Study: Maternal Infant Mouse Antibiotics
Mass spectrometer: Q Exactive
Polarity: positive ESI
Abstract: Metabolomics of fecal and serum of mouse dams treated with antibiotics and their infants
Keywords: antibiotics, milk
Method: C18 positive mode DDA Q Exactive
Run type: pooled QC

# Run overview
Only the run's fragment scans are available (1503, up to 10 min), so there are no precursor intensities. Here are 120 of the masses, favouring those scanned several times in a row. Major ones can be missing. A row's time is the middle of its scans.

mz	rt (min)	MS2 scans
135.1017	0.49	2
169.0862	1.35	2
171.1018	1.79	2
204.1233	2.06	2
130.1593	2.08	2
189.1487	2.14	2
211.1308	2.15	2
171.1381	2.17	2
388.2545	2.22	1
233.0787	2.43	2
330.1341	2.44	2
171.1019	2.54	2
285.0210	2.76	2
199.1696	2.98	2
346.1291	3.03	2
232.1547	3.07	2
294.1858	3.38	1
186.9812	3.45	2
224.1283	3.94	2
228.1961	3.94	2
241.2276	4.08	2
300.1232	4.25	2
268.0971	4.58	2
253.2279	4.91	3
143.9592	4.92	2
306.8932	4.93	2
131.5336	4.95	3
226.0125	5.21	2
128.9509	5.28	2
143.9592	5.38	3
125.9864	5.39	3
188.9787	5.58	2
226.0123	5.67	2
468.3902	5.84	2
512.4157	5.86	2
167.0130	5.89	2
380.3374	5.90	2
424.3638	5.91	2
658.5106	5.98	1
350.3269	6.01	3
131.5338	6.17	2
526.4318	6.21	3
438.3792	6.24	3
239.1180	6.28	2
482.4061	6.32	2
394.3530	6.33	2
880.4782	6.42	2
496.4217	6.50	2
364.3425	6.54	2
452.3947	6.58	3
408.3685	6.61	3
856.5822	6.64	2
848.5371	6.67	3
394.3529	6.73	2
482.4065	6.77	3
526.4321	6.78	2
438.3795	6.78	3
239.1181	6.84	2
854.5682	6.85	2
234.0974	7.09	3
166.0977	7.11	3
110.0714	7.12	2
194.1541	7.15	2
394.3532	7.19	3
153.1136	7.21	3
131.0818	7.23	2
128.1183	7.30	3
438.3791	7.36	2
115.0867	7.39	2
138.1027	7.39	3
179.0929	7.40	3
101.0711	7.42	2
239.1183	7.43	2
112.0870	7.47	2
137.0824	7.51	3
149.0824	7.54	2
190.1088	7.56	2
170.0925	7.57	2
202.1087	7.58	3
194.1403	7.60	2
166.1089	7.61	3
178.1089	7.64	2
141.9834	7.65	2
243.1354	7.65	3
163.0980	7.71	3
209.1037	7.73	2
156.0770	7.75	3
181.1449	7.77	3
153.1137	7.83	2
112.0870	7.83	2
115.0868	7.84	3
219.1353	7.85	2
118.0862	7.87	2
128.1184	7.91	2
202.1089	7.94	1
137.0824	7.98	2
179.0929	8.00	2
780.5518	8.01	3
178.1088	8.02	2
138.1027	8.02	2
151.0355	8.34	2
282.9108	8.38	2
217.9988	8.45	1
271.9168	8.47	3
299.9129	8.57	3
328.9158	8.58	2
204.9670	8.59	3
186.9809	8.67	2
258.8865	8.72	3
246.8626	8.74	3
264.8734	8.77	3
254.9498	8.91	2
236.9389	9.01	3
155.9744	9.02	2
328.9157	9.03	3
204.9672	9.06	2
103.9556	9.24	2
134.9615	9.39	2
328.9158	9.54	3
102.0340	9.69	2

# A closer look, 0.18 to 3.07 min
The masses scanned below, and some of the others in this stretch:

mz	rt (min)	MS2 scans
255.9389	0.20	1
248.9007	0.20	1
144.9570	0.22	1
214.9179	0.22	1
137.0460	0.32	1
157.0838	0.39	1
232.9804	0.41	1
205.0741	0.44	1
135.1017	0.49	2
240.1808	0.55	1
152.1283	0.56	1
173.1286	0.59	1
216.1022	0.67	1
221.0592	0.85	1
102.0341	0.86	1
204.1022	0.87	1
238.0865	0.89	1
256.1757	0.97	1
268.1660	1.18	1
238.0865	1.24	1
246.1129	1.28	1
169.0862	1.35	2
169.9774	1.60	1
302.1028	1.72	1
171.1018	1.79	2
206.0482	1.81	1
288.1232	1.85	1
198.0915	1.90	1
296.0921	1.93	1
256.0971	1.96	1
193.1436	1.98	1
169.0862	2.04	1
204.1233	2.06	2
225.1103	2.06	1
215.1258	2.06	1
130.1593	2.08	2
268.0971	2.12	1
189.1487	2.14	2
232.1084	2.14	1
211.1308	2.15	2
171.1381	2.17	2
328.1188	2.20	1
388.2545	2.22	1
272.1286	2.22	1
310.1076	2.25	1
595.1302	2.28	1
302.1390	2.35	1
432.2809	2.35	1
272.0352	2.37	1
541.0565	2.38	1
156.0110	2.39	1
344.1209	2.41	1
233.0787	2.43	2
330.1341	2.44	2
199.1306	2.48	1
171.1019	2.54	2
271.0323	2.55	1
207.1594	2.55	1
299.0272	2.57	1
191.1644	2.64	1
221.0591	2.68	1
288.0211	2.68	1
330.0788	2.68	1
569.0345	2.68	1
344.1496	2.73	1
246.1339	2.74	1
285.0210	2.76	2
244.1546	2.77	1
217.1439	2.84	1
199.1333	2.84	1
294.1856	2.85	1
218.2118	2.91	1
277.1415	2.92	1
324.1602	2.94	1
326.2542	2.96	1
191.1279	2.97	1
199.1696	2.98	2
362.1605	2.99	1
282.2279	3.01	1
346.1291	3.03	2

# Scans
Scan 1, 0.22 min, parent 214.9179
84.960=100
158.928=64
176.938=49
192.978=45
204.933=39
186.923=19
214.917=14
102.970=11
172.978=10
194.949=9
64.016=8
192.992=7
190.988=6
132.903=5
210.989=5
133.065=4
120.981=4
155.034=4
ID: Likely inorganic or metal-containing ion.

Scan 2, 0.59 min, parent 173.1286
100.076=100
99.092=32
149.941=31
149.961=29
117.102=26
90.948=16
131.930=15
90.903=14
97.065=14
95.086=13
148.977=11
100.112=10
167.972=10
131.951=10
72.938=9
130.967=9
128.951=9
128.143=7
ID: Ion C8H17N2O2+, likely [M+H]+ of C8H16N2O2; structure open. Class: Carboxylic acids and derivatives.
Assigned peaks: 95.086 = C7H11+ (loss of CH6N2O2); 97.065 = C6H9O+ (loss of C2H8N2O); 99.092 = C5H11N2+ (loss of C3H6O2); 100.076 = C5H10NO+ (loss of C3H7NO); 100.112 = C6H14N+ (loss of C2H3NO2); 117.102 = C5H13N2O+ (loss of C3H4O)
Candidates for C8H16N2O2 [M+H]+, with the chance of each: N-[2-(propanoylamino)ethyl]propanamide, CCC(=O)NCCNC(=O)CC, p=13%; none of these, p=87%

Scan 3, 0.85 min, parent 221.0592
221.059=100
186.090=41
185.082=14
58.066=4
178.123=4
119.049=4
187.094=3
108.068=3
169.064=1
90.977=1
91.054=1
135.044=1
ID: Ion C10H10ClN4+, likely [M+H]+ of C10H9ClN4; structure open.
Assigned peaks: 185.082 = C10H9N4+ (loss of HCl); 186.090 = C10H10N4+•; 221.059 = precursor
Candidates for C10H9ClN4 [M+H]+, with the chance of each: 4-N-(5-chloropyrimidin-2-yl)benzene-1,4-diamine, Nc1ccc(Nc2ncc(Cl)cn2)cc1, p=27%; Nc1ccc(Nc2nccc(Cl)n2)cc1 (in silico), p=12%; 4-N-(6-chloropyridazin-3-yl)benzene-1,4-diamine, Nc1ccc(Nc2ccc(Cl)nn2)cc1, p=3%; none of these, p=58%

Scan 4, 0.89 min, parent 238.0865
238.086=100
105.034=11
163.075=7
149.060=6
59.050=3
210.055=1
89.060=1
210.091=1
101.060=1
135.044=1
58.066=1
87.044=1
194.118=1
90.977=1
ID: The ion is C15H12NO2+.
Assigned peaks: 105.034 = C7H5O+; 135.044 = C8H7O2+; 149.060 = C9H9O2+ (loss of C6H3N); 210.055 = C13H8NO2+ (loss of C2H4); 210.091 = C14H12NO+ (loss of CO); 238.086 = precursor

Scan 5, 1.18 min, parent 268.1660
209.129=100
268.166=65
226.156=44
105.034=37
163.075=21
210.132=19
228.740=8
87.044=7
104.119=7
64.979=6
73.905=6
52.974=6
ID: Ion C13H22N3O3+, likely [M+H]+ of C13H21N3O3; structure open.
Assigned peaks: 87.044 = C4H7O2+; 104.119 = C4H14N3+; 105.034 = C7H5O+; 163.075 = C10H11O2+; 209.129 = C11H17N2O2+ (loss of C2H5NO); 226.156 = C11H20N3O2+ (loss of C2H2O); 268.166 = precursor

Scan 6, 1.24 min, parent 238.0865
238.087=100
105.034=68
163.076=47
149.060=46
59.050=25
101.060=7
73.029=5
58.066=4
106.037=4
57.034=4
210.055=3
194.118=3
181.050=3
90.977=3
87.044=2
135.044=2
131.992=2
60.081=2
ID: The ion is C15H12NO2+.
Assigned peaks: 57.034 = C3H5O+; 73.029 = C3H5O2+; 105.034 = C7H5O+; 149.060 = C9H9O2+ (loss of C6H3N); 210.055 = C13H8NO2+ (loss of C2H4); 238.087 = precursor

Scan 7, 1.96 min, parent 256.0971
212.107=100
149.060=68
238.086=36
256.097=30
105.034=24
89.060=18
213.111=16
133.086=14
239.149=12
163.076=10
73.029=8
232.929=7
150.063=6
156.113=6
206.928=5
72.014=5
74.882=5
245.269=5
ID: Ion C15H14NO3+, likely [M+H]+ of C15H13NO3; structure open.
Assigned peaks: 73.029 = C3H5O2+; 105.034 = C7H5O+; 149.060 = C9H9O2+; 163.076 = C10H11O2+ (loss of C5H3NO); 212.107 = C14H14NO+ (loss of CO2); 238.086 = C15H12NO2+ (loss of H2O); 256.097 = precursor

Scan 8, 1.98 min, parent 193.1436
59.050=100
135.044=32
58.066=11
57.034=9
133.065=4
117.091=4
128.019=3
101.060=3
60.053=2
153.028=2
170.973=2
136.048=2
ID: Ion C9H21O4+, likely [M+H]+ of C9H20O4; structure open. Class: Organooxygen compounds.
Assigned peaks: 57.034 = C3H5O+; 59.050 = C3H7O+
Candidates for C9H20O4 [M+H]+, with the chance of each: 2-[2-(2-hydroxypropoxy)propoxy]propan-1-ol, CC(O)COC(C)COC(C)CO, p=34%; 3-[3-(3-hydroxypropoxy)propoxy]propan-1-ol, OCCCOCCCOCCCO, p=28%; 1-[2-(2-hydroxypropoxy)propoxy]propan-2-ol, CC(O)COCC(C)OCC(C)O, p=5%; none of these, p=33%

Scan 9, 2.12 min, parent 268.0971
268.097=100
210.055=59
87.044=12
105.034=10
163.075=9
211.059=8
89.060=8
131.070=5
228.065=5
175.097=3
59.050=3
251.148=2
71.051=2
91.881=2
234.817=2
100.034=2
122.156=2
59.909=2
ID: The ion is C16H14NO3+.
Assigned peaks: 59.050 = C3H7O+; 87.044 = C4H7O2+; 105.034 = C7H5O+; 163.075 = C10H11O2+; 210.055 = C13H8NO2+ (loss of C3H6O); 228.065 = C13H10NO3+ (loss of C3H4); 268.097 = precursor

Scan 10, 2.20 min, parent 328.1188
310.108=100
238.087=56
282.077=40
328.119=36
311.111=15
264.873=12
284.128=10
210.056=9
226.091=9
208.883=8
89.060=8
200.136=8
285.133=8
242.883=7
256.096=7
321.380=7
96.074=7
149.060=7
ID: Ion C18H18NO5+, likely [M+H]+ of C18H17NO5; structure open.
Assigned peaks: 149.060 = C9H9O2+; 210.056 = C13H8NO2+; 238.087 = C15H12NO2+ (loss of C3H6O3); 256.096 = C15H14NO3+ (loss of C3H4O2); 282.077 = C16H12NO4+ (loss of C2H6O); 284.128 = C17H18NO3+ (loss of CO2); 310.108 = C18H16NO4+ (loss of H2O); 328.119 = precursor

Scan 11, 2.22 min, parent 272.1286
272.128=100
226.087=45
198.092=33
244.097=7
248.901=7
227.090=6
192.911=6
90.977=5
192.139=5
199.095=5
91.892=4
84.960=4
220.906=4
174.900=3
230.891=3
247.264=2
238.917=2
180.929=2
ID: Ion C16H18NO3+, likely [M+H]+ of C16H17NO3; structure open.
Assigned peaks: 198.092 = C13H12NO+ (loss of C3H6O2); 226.087 = C14H12NO2+ (loss of C2H6O); 244.097 = C14H14NO3+ (loss of C2H4); 272.128 = precursor

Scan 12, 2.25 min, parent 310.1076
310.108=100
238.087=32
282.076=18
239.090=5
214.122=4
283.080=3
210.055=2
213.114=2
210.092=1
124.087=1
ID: Appears at about the same time as scan 10, and the two masses fit one molecule, C18H17NO5, as [M+H]+ there and [M+H-H2O]+ here. The ion is then C18H16NO4+.
Assigned peaks: 210.055 = C13H8NO2+; 238.087 = C15H12NO2+ (loss of C3H4O2); 282.076 = C16H12NO4+ (loss of C2H4); 310.108 = precursor

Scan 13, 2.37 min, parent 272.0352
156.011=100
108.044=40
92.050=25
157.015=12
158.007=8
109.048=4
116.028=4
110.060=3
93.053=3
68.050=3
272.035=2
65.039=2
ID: Tentative composition C9H11N4O2S2+. What was isolated is the M+1 isotope of that ion.

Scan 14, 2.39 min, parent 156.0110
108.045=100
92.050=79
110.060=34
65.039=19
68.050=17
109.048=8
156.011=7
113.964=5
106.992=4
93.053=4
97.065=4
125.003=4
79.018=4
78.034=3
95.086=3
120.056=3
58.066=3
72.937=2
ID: Best structure, with high confidence: Sulfanilic acid, Nc1ccc(S(=O)(=O)O)cc1 (C6H7NO3S, [M+H-H2O]+). Class: Benzene and substituted derivatives.
Assigned peaks: 65.039 = C5H5+ (loss of CHNO2S); 68.050 = C4H6N+ (loss of C2O2S); 92.050 = C6H6N+ (*c1ccc(N)cc1); 108.045 = C6H6NO+ (loss of OS); 113.964 = C3NO2S+ (loss of C3H6); 156.011 = precursor
Candidates for C6H7NO3S [M+H-H2O]+, with the chance of each: Sulfanilic acid, Nc1ccc(S(=O)(=O)O)cc1, p=97%; none of these, p=3%

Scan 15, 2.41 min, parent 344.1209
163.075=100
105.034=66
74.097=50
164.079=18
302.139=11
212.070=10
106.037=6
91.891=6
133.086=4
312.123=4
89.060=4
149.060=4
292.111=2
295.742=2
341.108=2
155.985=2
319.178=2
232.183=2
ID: Small ions: 74.097 C4H12N+. Ranked ion formulas (unconfirmed): C18H16F2N3O2+, score 0.08.

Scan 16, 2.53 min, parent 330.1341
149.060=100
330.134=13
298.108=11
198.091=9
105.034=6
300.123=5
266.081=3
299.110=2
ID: Tentative composition C18H20NO5+.
Assigned peaks: 105.034 = C7H5O+; 149.060 = C9H9O2+; 198.091 = C13H12NO+; 298.108 = C17H16NO4+ (loss of CH4O); 300.123 = C17H18NO4+ (loss of CH2O); 330.134 = precursor

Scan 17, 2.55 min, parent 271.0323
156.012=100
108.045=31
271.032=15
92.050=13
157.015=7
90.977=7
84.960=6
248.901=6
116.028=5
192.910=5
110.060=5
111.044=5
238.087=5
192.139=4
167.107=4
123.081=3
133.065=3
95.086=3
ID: Likely sulfamethizole, Cc1nnc(NS(=O)(=O)c2ccc(N)cc2)s1 (C9H10N4O2S2, [M+H]+). Class: Benzene and substituted derivatives.
Assigned peaks: 92.050 = C6H6N+ (*c1ccc(N)cc1); 108.045 = C6H6NO+; 110.060 = C6H8NO+; 111.044 = C6H7O2+; 116.028 = C3H6N3S+; 156.012 = C6H6NO2S+ (*S(=O)(=O)c1ccc(N)cc1); 271.032 = precursor
Candidates for C9H10N4O2S2 [M+H]+, with the chance of each: sulfamethizole, Cc1nnc(NS(=O)(=O)c2ccc(N)cc2)s1, p=89%; none of these, p=11%

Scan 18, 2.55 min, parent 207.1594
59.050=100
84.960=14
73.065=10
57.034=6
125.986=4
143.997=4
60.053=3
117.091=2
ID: Ion C10H23O4+, likely [M+H]+ of C10H22O4; structure open.
Assigned peaks: 57.034 = C3H5O+; 59.050 = C3H7O+; 73.065 = C4H9O+

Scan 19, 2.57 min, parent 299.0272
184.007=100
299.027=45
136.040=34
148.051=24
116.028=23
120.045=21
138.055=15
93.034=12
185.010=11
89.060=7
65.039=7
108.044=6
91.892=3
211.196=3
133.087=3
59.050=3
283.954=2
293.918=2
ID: Ion C10H11N4O3S2+, likely [M+H]+ of C10H10N4O3S2; structure open. Class: Benzene and substituted derivatives.
Assigned peaks: 65.039 = C5H5+; 93.034 = C6H5O+; 108.044 = C6H6NO+; 116.028 = C3H6N3S+; 120.045 = C7H6NO+; 136.040 = C7H6NO2+; 138.055 = C7H8NO2+; 148.051 = C7H6N3O+; 184.007 = C7H6NO3S+; 299.027 = precursor
Candidates for C10H10N4O3S2 [M+H]+, with the chance of each: Cc1nnc(NS(=O)(=O)c2ccc(NC=O)cc2)s1 (in silico), p=22%; none of these, p=78%

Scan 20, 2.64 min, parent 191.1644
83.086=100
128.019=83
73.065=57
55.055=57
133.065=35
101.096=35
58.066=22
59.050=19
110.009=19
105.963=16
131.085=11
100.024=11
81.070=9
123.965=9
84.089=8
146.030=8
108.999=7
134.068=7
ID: Ion C10H23O3+, likely [M+H]+ of C10H22O3; structure open.
Assigned peaks: 55.055 = C4H7+; 59.050 = C3H7O+; 73.065 = C4H9O+; 81.070 = C6H9+; 83.086 = C6H11+; 101.096 = C6H13O+ (loss of C4H10O2)

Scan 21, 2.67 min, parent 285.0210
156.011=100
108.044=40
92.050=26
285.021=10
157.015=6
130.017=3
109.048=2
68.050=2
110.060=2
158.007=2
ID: [M+H]+ of Sulfachloropyridazine (C10H9ClN4O2S); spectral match. Nc1ccc(S(=O)(=O)Nc2ccc(Cl)nn2)cc1 Alternative with the same formula: Sulfaclozine (Nc1ccc(S(=O)(=O)Nc2cncc(Cl)n2)cc1).
Assigned peaks: 68.050 = C4H6N+; 92.050 = C6H6N+; 108.044 = C6H6NO+; 110.060 = C6H8NO+; 130.017 = C4H5ClN3+; 156.011 = C6H6NO2S+; 285.021 = precursor

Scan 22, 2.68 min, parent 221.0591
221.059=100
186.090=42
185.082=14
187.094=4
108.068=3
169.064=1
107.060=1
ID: Ion C10H10ClN4+, likely [M+H]+ of C10H9ClN4; structure open.
Assigned peaks: 185.082 = C10H9N4+ (loss of HCl); 186.090 = C10H10N4+•; 221.059 = precursor
Candidates for C10H9ClN4 [M+H]+, with the chance of each: 4-N-(6-chloropyridazin-3-yl)benzene-1,4-diamine, Nc1ccc(Nc2ccc(Cl)nn2)cc1, p=29%; 4-N-(5-chloropyrimidin-2-yl)benzene-1,4-diamine, Nc1ccc(Nc2ncc(Cl)cn2)cc1, p=4%; Nc1ccc(Nc2nccc(Cl)n2)cc1 (in silico), p=3%; none of these, p=64%

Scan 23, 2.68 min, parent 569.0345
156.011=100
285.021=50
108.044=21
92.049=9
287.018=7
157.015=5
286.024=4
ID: Appears at about the same time as scan 21, and together they fit one molecule, C10H9ClN4O2S, as [M+H]+ there and [2M+H]+ here. The ion is then C20H19Cl2N8O4S2+.
Assigned peaks: 92.049 = C6H6N+; 108.044 = C6H6NO+

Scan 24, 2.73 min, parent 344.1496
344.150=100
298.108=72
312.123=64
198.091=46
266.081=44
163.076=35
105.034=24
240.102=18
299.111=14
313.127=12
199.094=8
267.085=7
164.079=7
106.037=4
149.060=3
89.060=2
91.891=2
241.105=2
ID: Ion C19H22NO5+, likely [M+H]+ of C19H21NO5; structure open.
Assigned peaks: 105.034 = C7H5O+; 163.076 = C10H11O2+; 198.091 = C13H12NO+; 240.102 = C15H14NO2+; 266.081 = C16H12NO3+; 298.108 = C17H16NO4+ (loss of C2H6O); 312.123 = C18H18NO4+ (loss of CH4O); 344.150 = precursor

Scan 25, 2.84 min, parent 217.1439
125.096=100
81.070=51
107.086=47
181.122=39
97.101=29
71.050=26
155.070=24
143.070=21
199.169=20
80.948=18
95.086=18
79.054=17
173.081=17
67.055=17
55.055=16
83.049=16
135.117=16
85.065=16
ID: Ion C11H21O4+, likely [M+H]+ of C11H20O4; structure open. Class: Oxolanes.
Assigned peaks: 55.055 = C4H7+; 67.055 = C5H7+; 71.050 = C4H7O+; 79.054 = C6H7+; 81.070 = C6H9+; 83.049 = C5H7O+; 85.065 = C5H9O+; 95.086 = C7H11+; 97.101 = C7H13+; 107.086 = C8H11+; 125.096 = C8H13O+ (loss of C3H8O3); 135.117 = C10H15+; 143.070 = C7H11O3+ (loss of C4H10O); 155.070 = C8H11O3+; 173.081 = C8H13O4+ (loss of C3H8); 181.122 = C11H17O2+ (loss of 2 H2O)
Candidates for C11H20O4 [M+H]+, with the chance of each: CCC(O)CC1CCC(C(C)C(=O)O)O1, p=21%; CC(O)C(C)C1CCC(C(C)C(=O)O)O1 (in silico), p=9%; 4,6-dihydroxy-3,5,7,8-tetramethyloxocan-2-one, CC1OC(=O)C(C)C(O)C(C)C(O)C1C, p=5%; 4-hydroxy-7-[(2R)-2-hydroxybutyl]-3-methyloxepan-2-one, CCC(O)CC1CCC(O)C(C)C(=O)O1, p=3%; none of these, p=62%

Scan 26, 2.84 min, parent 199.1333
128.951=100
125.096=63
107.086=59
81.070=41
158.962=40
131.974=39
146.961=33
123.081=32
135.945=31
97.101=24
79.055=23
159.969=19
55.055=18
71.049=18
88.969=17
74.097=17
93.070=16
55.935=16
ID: The ion is C11H19O3+.
Assigned peaks: 55.055 = C4H7+; 71.049 = C4H7O+; 79.055 = C6H7+; 81.070 = C6H9+; 93.070 = C7H9+; 97.101 = C7H13+; 107.086 = C8H11+ (loss of C3H8O3); 123.081 = C8H11O+ (loss of C3H8O2); 125.096 = C8H13O+ (loss of C3H6O2)

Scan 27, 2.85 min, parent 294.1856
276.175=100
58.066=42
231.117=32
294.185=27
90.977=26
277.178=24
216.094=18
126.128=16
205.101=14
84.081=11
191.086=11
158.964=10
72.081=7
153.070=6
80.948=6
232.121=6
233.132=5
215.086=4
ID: Likely E-10-Hydroxyamitriptyline, CN(C)CCC=C1c2ccccc2CC(O)c2ccccc21 (C20H23NO, [M+H]+). Class: Dibenzocycloheptenes.
Assigned peaks: 58.066 = C3H8N+ dimethyliminium; 72.081 = C4H10N+ (*CCN(C)C); 84.081 = C5H10N+; 126.128 = C8H16N+; 153.070 = C12H9+; 191.086 = C15H11+; 205.101 = C16H13+ (loss of C4H11NO); 216.094 = C17H12+•; 231.117 = C18H15+; 233.132 = C18H17+ (loss of C2H7NO); 276.175 = C20H22N+ (loss of H2O); 294.185 = precursor
Candidates for C20H23NO [M+H]+, with the chance of each: E-10-Hydroxyamitriptyline, CN(C)CCC=C1c2ccccc2CC(O)c2ccccc21, p=71%; CN(C)CCCC1(O)c2ccccc2C=Cc2ccccc21, p=5%; none of these, p=24%

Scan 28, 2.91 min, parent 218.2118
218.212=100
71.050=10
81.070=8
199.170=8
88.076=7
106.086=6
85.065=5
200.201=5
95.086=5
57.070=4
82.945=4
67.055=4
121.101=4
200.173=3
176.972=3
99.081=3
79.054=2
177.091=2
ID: The ion is C12H28NO2+.
Assigned peaks: 57.070 = C4H9+; 67.055 = C5H7+; 71.050 = C4H7O+; 79.054 = C6H7+; 81.070 = C6H9+; 85.065 = C5H9O+; 95.086 = C7H11+; 99.081 = C6H11O+; 200.201 = C12H26NO+ (loss of H2O); 218.212 = precursor

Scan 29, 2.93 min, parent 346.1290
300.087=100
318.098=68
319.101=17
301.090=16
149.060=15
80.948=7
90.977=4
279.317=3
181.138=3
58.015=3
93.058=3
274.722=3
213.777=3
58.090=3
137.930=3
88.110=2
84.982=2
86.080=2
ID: Ion C18H20NO6+, likely [M+H]+ of C18H19NO6; structure open.
Assigned peaks: 149.060 = C9H9O2+; 300.087 = C16H14NO5+ (loss of C2H6O); 318.098 = C16H16NO6+ (loss of C2H4)

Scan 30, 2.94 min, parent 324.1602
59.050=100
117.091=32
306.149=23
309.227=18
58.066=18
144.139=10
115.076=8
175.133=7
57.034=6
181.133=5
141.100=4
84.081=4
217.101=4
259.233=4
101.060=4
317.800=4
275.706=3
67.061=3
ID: C20H22NO3+ fits the precursor's mass; [M+H]+ of C20H21NO3. Structure not assigned.
Assigned peaks: 57.034 = C3H5O+; 58.066 = C3H8N+; 59.050 = C3H7O+; 115.076 = C6H11O2+; 117.091 = C6H13O2+; 306.149 = C20H20NO2+ (loss of H2O)

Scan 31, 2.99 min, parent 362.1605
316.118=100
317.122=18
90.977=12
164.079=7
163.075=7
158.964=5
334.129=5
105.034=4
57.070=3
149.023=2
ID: Ion C19H24NO6+, likely [M+H]+ of C19H23NO6; structure open.
Assigned peaks: 105.034 = C7H5O+; 163.075 = C10H11O2+; 316.118 = C17H18NO5+ (loss of C2H6O); 334.129 = C17H20NO6+ (loss of C2H4)

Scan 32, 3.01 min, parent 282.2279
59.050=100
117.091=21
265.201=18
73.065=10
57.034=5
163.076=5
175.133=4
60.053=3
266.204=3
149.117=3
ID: Ion C13H32NO5+, likely [M+NH4]+ of C13H28O5; structure open. Class: Organooxygen compounds.
Assigned peaks: 57.034 = C3H5O+; 59.050 = C3H7O+; 73.065 = C4H9O+; 117.091 = C6H13O2+; 265.201 = C13H29O5+ (loss of NH3)
Candidates for C13H28O5 [M+NH4]+, with the chance of each: 3-[3-[3-(3-methoxypropoxy)propoxy]propoxy]propan-1-ol, COCCCOCCCOCCCOCCCO, p=10%; COCC(C)OCC(C)OCC(C)OCC(C)O, p=6%; none of these, p=84%

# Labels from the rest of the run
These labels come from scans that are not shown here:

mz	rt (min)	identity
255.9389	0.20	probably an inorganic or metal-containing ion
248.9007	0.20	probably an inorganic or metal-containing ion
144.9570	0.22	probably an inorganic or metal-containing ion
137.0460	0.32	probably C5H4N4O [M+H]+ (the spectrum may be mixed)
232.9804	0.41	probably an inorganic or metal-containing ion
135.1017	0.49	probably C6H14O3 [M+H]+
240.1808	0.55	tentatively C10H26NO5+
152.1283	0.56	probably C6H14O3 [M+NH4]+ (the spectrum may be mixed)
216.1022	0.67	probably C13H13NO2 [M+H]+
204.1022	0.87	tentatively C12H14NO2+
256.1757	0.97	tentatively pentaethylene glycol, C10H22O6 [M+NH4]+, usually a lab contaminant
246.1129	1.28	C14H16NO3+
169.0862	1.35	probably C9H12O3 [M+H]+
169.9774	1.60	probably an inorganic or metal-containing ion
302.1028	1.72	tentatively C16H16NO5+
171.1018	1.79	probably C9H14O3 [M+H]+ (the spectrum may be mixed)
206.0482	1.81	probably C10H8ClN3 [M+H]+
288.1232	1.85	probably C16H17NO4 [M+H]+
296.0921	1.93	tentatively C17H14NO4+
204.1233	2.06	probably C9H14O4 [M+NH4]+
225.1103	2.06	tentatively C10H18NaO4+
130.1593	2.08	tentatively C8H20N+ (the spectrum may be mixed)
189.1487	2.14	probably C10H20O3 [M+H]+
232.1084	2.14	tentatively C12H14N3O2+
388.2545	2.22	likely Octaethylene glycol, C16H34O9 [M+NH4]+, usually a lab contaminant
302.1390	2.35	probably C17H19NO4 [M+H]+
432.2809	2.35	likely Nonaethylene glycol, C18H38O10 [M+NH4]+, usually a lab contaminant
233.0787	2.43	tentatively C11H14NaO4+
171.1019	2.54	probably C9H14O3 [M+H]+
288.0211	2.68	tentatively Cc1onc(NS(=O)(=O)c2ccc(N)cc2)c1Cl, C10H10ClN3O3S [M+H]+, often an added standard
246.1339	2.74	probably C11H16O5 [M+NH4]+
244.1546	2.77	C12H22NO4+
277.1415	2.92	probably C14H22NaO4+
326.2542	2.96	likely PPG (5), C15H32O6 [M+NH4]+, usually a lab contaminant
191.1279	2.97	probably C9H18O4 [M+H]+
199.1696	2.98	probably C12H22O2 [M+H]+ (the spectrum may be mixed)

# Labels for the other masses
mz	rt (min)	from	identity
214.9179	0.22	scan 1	probably an inorganic or metal-containing ion
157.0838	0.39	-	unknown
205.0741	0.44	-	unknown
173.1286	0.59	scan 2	probably C8H16N2O2 [M+H]+
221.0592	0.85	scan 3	probably C10H9ClN4 [M+H]+
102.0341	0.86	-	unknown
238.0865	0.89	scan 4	C15H12NO2+
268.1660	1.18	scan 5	probably C13H21N3O3 [M+H]+
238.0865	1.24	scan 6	C15H12NO2+
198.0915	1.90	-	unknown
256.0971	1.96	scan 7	probably C15H13NO3 [M+H]+
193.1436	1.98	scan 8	probably C9H20O4 [M+H]+
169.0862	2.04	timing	probably [M+H-H2O]+ of the molecule that gives 204.1233 (C9H14O4)
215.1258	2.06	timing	probably [M+Na]+ of the molecule that gives 193.1436 (C9H20O4)
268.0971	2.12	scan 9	C16H14NO3+
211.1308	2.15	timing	probably [M+Na]+ of the molecule that gives 189.1487 (C10H20O3)
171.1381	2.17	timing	probably [M+H-H2O]+ of the molecule that gives 189.1487 (C10H20O3)
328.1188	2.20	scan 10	probably C18H17NO5 [M+H]+
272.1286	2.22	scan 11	probably C16H17NO3 [M+H]+
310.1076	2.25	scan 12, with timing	probably [M+H-H2O]+ of the molecule that gives 328.1188 (C18H17NO5)
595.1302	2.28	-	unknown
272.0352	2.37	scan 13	perhaps an isotope peak of C9H11N4O2S2+
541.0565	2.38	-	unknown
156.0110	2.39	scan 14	Sulfanilic acid, C6H7NO3S [M+H-H2O]+, usually a lab contaminant
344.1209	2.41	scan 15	unknown
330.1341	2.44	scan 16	tentatively C18H20NO5+
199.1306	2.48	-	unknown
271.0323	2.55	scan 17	likely sulfamethizole, C9H10N4O2S2 [M+H]+, often an added standard
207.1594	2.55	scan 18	probably C10H22O4 [M+H]+
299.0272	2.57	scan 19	probably C10H10N4O3S2 [M+H]+
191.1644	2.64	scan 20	probably C10H22O3 [M+H]+
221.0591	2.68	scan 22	probably C10H9ClN4 [M+H]+
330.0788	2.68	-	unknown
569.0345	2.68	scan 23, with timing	probably [2M+H]+ of the molecule that gives 285.0210 (putatively Sulfachloropyridazine or an isomer), often an added standard
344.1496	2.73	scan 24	probably C19H21NO5 [M+H]+
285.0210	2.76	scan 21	putatively Sulfachloropyridazine or an isomer, C10H9ClN4O2S [M+H]+, often an added standard
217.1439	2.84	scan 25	probably C11H20O4 [M+H]+
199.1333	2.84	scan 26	C11H19O3+
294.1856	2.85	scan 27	likely E-10-Hydroxyamitriptyline, C20H23NO [M+H]+
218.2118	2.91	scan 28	C12H28NO2+
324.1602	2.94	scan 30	probably C20H21NO3 [M+H]+
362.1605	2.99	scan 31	probably C19H23NO6 [M+H]+
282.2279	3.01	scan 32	probably C13H28O5 [M+NH4]+
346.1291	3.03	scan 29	probably C18H19NO6 [M+H]+

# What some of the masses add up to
- At 1.98 min, 2 masses probably come from one molecule, C9H20O4: 193.1436 [M+H]+ and 215.1258 [M+Na]+.
- At 2.06 min, 2 masses probably come from one molecule, C9H14O4: 204.1233 [M+NH4]+ and 169.0862 [M+H-H2O]+.
- At 2.14 min, 3 masses probably come from one molecule, C10H20O3: 189.1487 [M+H]+, 211.1308 [M+Na]+ and 171.1381 [M+H-H2O]+.
- At 2.20 min, 2 masses probably come from one molecule, C18H17NO5: 328.1188 [M+H]+ and 310.1076 [M+H-H2O]+.
- At 2.76 min, 2 masses probably come from one molecule, putatively Sulfachloropyridazine or an isomer (C10H9ClN4O2S), often an added standard: 285.0210 [M+H]+ and 569.0345 [2M+H]+.